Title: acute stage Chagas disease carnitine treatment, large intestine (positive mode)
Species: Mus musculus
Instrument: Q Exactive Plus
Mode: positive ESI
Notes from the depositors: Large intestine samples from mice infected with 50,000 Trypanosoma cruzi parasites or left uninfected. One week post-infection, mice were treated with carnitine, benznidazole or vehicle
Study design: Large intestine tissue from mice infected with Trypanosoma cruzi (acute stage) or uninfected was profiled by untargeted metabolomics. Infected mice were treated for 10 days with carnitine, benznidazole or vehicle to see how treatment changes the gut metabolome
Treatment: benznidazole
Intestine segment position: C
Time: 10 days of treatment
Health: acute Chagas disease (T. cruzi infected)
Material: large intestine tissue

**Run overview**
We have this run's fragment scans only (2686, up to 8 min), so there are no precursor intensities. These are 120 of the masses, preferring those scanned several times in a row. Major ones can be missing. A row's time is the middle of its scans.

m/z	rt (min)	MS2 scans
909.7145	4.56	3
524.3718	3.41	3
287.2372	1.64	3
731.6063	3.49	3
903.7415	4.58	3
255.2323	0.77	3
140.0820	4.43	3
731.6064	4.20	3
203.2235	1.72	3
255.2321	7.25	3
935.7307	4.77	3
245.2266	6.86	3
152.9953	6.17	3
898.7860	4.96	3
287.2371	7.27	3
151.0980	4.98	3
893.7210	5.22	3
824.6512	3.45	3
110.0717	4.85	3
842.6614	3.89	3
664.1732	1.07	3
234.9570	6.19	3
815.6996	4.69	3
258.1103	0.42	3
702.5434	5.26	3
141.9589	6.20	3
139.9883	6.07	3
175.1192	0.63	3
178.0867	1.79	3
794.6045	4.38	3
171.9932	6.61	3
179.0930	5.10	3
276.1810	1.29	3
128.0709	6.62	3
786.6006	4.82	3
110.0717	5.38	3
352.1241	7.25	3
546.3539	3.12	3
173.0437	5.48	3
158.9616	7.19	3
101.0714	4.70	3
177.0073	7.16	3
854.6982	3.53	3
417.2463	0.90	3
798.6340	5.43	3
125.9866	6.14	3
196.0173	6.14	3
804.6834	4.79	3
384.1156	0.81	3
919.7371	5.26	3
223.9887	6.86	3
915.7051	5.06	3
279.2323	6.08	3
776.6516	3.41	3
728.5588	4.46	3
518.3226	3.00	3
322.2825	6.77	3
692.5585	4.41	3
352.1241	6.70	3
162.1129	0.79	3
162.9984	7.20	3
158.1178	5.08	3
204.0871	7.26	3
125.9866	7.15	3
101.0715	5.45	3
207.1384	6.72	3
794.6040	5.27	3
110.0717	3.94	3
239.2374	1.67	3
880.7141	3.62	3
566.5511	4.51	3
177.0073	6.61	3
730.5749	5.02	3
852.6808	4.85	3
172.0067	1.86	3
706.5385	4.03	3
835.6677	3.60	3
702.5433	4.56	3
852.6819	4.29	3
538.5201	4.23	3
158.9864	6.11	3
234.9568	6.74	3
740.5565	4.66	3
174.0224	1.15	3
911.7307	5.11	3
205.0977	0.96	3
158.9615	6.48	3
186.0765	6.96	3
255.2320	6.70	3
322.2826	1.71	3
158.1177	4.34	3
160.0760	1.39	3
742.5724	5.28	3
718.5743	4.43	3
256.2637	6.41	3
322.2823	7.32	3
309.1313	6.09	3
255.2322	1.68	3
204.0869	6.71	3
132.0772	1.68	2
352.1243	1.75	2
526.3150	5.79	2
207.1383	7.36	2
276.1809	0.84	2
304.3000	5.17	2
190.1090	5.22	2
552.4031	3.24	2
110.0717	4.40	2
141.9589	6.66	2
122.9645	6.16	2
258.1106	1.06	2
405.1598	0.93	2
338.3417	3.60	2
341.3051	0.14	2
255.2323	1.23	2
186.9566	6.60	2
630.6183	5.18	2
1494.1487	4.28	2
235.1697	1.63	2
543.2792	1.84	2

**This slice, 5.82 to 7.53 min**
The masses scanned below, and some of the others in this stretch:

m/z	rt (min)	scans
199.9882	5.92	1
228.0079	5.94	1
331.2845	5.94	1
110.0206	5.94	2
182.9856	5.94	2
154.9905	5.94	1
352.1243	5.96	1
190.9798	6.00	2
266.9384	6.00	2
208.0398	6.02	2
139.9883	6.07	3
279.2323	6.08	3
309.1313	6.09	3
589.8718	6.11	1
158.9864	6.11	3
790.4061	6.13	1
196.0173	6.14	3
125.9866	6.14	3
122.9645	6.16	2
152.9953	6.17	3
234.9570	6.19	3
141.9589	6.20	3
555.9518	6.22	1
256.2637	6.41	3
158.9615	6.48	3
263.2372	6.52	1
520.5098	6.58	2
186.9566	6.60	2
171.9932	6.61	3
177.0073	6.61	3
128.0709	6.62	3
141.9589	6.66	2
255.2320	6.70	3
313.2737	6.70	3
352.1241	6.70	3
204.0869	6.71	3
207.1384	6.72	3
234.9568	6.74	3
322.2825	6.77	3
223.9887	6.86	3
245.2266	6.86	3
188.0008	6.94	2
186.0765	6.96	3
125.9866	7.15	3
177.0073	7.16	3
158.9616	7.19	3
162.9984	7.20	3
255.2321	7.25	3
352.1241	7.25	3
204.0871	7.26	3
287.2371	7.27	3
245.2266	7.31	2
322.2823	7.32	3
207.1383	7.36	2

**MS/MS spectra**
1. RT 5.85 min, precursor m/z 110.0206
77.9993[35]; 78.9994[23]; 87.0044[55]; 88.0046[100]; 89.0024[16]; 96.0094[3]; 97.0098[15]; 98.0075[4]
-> Likely inorganic or metal-containing ion. A better scan would help confirm this. Confidence 0.89.

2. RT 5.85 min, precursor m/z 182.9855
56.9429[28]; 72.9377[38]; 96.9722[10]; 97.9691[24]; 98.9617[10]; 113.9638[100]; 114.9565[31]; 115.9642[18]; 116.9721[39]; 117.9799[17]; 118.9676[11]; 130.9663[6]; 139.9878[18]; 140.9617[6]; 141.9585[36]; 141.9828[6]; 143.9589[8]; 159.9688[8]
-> Likely inorganic or metal-containing ion. Confidence 0.65.

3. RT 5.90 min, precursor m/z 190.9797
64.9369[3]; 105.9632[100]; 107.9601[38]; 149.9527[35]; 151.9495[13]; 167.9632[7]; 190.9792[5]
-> Likely inorganic or metal-containing ion. Confidence 0.80.

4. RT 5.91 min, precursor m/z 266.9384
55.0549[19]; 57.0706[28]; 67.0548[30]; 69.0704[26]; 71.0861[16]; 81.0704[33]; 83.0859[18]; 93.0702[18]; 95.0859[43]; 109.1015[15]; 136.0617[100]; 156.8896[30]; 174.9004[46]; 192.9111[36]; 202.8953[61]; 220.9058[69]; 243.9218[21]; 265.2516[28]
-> Likely inorganic or metal-containing ion. A better scan would help confirm this. Confidence 0.78.

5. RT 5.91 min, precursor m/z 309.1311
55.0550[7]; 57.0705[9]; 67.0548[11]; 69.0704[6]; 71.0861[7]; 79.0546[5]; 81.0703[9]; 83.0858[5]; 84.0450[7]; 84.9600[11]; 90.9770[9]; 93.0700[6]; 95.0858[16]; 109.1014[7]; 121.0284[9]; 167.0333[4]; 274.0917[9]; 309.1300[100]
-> Tentative composition C11H21N2O8+. This spectrum alone may not be enough to confirm it. Confidence 0.62.
Peaks: m/z 55.0550 C4H7+ | m/z 57.0705 C4H9+ | m/z 67.0548 C5H7+ | m/z 69.0704 C5H9+ | m/z 71.0861 C5H11+ | m/z 79.0546 C6H7+ | m/z 81.0703 C6H9+ | m/z 83.0858 C6H11+ | m/z 84.0450 C4H6NO+ | m/z 93.0700 C7H9+ | m/z 95.0858 C7H11+ | m/z 109.1014 C8H13+ | m/z 121.0284 C7H5O2+ | m/z 167.0333 C8H7O4+ | m/z 274.0917 C11H16NO7+ | m/z 309.1300 C11H21N2O8+ (precursor)
Possible structures for C11H20N2O8 [M+H]+ (probability): NC(=O)CCC(NC1OC(CO)C(O)C(O)C1O)C(=O)O, p=0.14 | NC(=O)CCC(NC1(CO)OC(CO)C(O)C1O)C(=O)O, p=0.04 | other, p=0.82

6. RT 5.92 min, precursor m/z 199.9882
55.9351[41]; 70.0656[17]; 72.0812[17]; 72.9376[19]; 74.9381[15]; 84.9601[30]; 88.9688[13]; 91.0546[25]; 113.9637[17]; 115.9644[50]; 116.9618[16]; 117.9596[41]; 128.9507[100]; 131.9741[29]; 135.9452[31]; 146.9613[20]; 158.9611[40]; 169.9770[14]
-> Likely inorganic or metal-containing ion. Confidence 0.80.

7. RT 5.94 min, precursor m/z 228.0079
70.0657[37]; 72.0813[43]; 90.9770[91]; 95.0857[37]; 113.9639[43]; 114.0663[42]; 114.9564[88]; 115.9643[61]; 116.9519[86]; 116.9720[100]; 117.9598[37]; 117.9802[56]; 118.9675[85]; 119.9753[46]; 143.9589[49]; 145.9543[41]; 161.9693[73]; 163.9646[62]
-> Likely inorganic or metal-containing ion. Confidence 0.80.

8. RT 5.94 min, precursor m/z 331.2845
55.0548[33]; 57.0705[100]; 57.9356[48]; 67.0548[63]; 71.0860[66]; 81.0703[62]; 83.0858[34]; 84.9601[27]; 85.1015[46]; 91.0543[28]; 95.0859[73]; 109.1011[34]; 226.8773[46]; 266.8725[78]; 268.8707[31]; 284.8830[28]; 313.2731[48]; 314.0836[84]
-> Low-mass fragments fit 109.1011 C8H13+, 95.0859 C7H11+, 91.0543 C7H7+, 85.1015 C6H13+, 83.0858 C6H11+, 81.0703 C6H9+, 71.0860 C5H11+, 67.0548 C5H7+, 57.0705 C4H9+, 55.0548 C4H7+. No confident formula. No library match.

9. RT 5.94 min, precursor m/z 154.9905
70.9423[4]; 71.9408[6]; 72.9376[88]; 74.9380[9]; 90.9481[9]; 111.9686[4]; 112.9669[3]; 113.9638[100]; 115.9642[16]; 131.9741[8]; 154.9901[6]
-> Likely inorganic or metal-containing ion. Confidence 0.80.

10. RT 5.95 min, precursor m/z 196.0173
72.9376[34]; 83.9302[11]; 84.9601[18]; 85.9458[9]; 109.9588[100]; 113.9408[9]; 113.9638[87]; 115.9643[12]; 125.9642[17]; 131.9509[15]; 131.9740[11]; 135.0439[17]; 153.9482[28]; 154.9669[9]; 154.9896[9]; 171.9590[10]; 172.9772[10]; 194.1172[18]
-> Likely inorganic or metal-containing ion. Confidence 0.80.

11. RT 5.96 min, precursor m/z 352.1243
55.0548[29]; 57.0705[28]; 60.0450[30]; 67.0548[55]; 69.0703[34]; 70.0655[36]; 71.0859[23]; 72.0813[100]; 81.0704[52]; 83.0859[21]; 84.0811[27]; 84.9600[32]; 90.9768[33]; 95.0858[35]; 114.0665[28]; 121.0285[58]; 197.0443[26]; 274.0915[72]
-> Tentative composition C13H22NO10+. Confidence 0.61.
Peaks: m/z 55.0548 C4H7+ | m/z 57.0705 C4H9+ | m/z 60.0450 C2H6NO+ | m/z 67.0548 C5H7+ | m/z 69.0703 C5H9+ | m/z 70.0655 C4H8N+ | m/z 71.0859 C5H11+ | m/z 72.0813 C4H10N+ | m/z 81.0704 C6H9+ | m/z 83.0859 C6H11+ | m/z 84.0811 C5H10N+ | m/z 95.0858 C7H11+ | m/z 121.0285 C7H5O2+ | m/z 274.0915 C11H16NO7+
Possible structures for C13H21NO10 [M+H]+ (probability): N-Acetyl-9-O-acetylneuraminic acid, CC(=O)NC1C(O)CC(O)(C(=O)O)OC1C(O)C(O)COC(C)=O, p=0.24 | CC(=O)NC1C(OC(C)=O)CC(O)(C(=O)O)OC1C(O)C(O)CO, p=0.13 | 7-O-Acetyl-N-acetylneuraminic acid, CC(=O)NC1C(O)CC(O)(C(=O)O)OC1C(OC(C)=O)C(O)CO, p=0.12 | CC(=O)NC1C(O)CC(OC(C)=O)(C(=O)O)OC1C(O)C(O)CO, p=0.04 | other, p=0.47

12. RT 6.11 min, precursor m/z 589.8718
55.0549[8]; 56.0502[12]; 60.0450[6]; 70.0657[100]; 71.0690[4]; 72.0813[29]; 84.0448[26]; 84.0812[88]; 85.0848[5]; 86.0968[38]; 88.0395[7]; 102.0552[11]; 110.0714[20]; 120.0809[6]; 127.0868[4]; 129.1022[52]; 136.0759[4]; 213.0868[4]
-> Low-mass fragments fit 120.0809 C8H10N+, 110.0714 C5H8N3+, 102.0552 C4H8NO2+, 88.0395 C3H6NO2+, 86.0968 C5H12N+, 84.0812 C5H10N+, 84.0448 C4H6NO+, 72.0813 C4H10N+, 70.0657 C4H8N+, 60.0450 C2H6NO+, 56.0502 C3H6N+, 55.0549 C4H7+. No confident formula. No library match.

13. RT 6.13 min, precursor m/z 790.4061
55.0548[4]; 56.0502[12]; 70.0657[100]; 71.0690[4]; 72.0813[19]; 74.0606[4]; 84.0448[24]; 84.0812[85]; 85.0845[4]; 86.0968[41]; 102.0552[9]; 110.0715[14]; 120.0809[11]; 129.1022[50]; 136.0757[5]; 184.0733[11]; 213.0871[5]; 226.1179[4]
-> Low-mass fragments fit 120.0809 C8H10N+, 110.0715 C5H8N3+, 102.0552 C4H8NO2+, 86.0968 C5H12N+, 84.0812 C5H10N+, 84.0448 C4H6NO+, 72.0813 C4H10N+, 70.0657 C4H8N+, 56.0502 C3H6N+. No confident formula. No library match.

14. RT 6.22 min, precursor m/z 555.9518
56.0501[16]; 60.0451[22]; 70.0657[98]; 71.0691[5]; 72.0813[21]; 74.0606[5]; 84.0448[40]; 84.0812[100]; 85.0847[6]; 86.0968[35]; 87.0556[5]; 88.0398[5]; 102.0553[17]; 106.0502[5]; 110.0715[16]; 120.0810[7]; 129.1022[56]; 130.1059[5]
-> Low-mass fragments fit 120.0810 C8H10N+, 110.0715 C5H8N3+, 106.0502 C3H8NO3+, 102.0553 C4H8NO2+, 86.0968 C5H12N+, 84.0812 C5H10N+, 84.0448 C4H6NO+, 72.0813 C4H10N+, 70.0657 C4H8N+, 60.0451 C2H6NO+, 56.0501 C3H6N+. No confident formula. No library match.

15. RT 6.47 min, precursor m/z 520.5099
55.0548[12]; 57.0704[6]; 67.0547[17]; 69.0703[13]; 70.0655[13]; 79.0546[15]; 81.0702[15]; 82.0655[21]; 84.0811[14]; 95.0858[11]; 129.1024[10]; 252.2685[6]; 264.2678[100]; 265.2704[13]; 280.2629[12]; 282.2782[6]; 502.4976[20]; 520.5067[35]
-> The fragments point to ceramide: Cer 18:1;O2/16:0, C34H67NO3, [M+H-H2O]+. Double-bond positions are not determined.
Peaks: m/z 55.0548 C4H7+ | m/z 57.0704 C4H9+ | m/z 67.0547 C5H7+ | m/z 69.0703 C5H9+ | m/z 70.0655 C4H8N+ | m/z 79.0546 C6H7+ | m/z 81.0702 C6H9+ | m/z 82.0655 C5H8N+ | m/z 84.0811 C5H10N+ | m/z 95.0858 C7H11+ | m/z 252.2685 C17H34N+ | m/z 280.2629 C18H34NO+ | m/z 502.4976 C34H64NO+ | m/z 520.5067 C34H66NO2+ (precursor)

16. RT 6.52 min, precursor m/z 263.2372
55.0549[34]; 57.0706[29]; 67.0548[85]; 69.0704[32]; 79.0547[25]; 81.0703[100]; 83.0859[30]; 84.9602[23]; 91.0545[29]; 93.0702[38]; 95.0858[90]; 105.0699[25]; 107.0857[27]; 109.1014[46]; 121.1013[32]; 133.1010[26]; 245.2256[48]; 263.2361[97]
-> Composition C18H31O+; not identified further. Confidence 1.00.
Peaks: m/z 55.0549 C4H7+ | m/z 57.0706 C4H9+ | m/z 67.0548 C5H7+ | m/z 69.0704 C5H9+ | m/z 79.0547 C6H7+ | m/z 81.0703 C6H9+ | m/z 83.0859 C6H11+ | m/z 91.0545 C7H7+ | m/z 93.0702 C7H9+ | m/z 95.0858 C7H11+ | m/z 105.0699 C8H9+ | m/z 107.0857 C8H11+ | m/z 109.1014 C8H13+ | m/z 121.1013 C9H13+ | m/z 133.1010 C10H13+ | m/z 263.2361 C18H31O+ (precursor)

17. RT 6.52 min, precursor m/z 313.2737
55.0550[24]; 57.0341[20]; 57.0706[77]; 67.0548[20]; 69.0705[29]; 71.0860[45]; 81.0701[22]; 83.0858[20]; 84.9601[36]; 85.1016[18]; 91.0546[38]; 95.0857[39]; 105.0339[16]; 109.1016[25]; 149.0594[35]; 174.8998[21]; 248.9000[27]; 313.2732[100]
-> Composition C19H37O3+; not identified further. Confidence 1.00.
Peaks: m/z 55.0550 C4H7+ | m/z 57.0341 C3H5O+ | m/z 57.0706 C4H9+ | m/z 67.0548 C5H7+ | m/z 69.0705 C5H9+ | m/z 71.0860 C5H11+ | m/z 81.0701 C6H9+ | m/z 83.0858 C6H11+ | m/z 85.1016 C6H13+ | m/z 91.0546 C7H7+ | m/z 95.0857 C7H11+ | m/z 109.1016 C8H13+ | m/z 313.2732 C19H37O3+ (precursor)

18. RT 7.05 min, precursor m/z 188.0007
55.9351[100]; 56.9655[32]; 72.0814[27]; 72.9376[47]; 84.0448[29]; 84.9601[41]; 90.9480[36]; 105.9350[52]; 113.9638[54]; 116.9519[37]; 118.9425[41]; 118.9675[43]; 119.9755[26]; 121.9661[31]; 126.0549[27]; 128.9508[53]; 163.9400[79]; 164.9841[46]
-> Likely inorganic or metal-containing ion. Confidence 0.80.

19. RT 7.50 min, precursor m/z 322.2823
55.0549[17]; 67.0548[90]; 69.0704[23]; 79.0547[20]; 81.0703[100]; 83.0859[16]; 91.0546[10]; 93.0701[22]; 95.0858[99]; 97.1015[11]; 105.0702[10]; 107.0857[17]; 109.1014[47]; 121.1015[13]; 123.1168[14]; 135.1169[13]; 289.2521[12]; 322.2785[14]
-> Low-mass fragments fit 121.1015 C9H13+, 109.1014 C8H13+, 107.0857 C8H11+, 105.0702 C8H9+, 97.1015 C7H13+, 95.0858 C7H11+, 93.0701 C7H9+, 91.0546 C7H7+, 83.0859 C6H11+, 81.0703 C6H9+, 79.0547 C6H7+, 69.0704 C5H9+, 67.0548 C5H7+, 55.0549 C4H7+. No confident formula. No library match.

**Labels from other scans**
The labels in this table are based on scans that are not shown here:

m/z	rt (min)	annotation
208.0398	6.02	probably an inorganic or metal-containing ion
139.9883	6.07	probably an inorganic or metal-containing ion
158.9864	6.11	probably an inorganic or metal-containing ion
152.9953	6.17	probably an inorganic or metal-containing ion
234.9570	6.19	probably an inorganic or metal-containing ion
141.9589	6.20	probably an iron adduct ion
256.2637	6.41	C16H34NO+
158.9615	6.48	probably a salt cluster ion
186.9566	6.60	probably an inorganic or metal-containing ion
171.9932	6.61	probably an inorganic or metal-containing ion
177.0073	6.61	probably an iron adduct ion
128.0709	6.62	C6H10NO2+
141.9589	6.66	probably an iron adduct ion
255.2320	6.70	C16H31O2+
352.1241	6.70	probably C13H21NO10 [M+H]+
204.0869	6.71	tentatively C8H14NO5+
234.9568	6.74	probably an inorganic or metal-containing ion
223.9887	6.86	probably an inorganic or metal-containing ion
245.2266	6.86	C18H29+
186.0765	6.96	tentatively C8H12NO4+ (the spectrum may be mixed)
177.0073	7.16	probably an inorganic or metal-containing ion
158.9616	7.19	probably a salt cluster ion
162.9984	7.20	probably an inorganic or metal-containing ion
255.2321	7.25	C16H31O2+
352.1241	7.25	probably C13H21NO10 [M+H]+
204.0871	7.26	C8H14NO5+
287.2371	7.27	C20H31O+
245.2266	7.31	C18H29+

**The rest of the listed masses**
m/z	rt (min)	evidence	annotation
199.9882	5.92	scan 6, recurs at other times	probably an inorganic or metal-containing ion (perhaps background, or a peak's tail)
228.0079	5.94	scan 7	probably an inorganic or metal-containing ion
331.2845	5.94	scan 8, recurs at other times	unassigned (perhaps background, or a peak's tail)
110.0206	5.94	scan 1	probably an inorganic or metal-containing ion
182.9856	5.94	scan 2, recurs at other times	probably an inorganic or metal-containing ion (perhaps background, or a peak's tail)
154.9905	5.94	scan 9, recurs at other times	probably an inorganic or metal-containing ion (perhaps background, or a peak's tail)
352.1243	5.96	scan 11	tentatively C13H22NO10+
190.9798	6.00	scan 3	probably an inorganic or metal-containing ion
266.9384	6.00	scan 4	probably an inorganic or metal-containing ion
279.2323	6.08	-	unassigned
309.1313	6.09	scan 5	tentatively C11H21N2O8+
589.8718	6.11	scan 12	unassigned
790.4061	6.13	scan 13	unassigned
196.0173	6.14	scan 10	probably an inorganic or metal-containing ion
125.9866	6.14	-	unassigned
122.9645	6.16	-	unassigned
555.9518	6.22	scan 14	unassigned
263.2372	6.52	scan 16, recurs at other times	C18H31O+ (perhaps background, or a peak's tail)
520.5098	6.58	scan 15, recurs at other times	Cer 18:1;O2/16:0, C34H67NO3 [M+H-H2O]+ (perhaps background, or a peak's tail)
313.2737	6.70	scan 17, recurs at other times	C19H37O3+ (perhaps background, or a peak's tail)
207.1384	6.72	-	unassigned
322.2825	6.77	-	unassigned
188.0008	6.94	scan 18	probably an inorganic or metal-containing ion
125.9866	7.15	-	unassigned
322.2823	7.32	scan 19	unassigned
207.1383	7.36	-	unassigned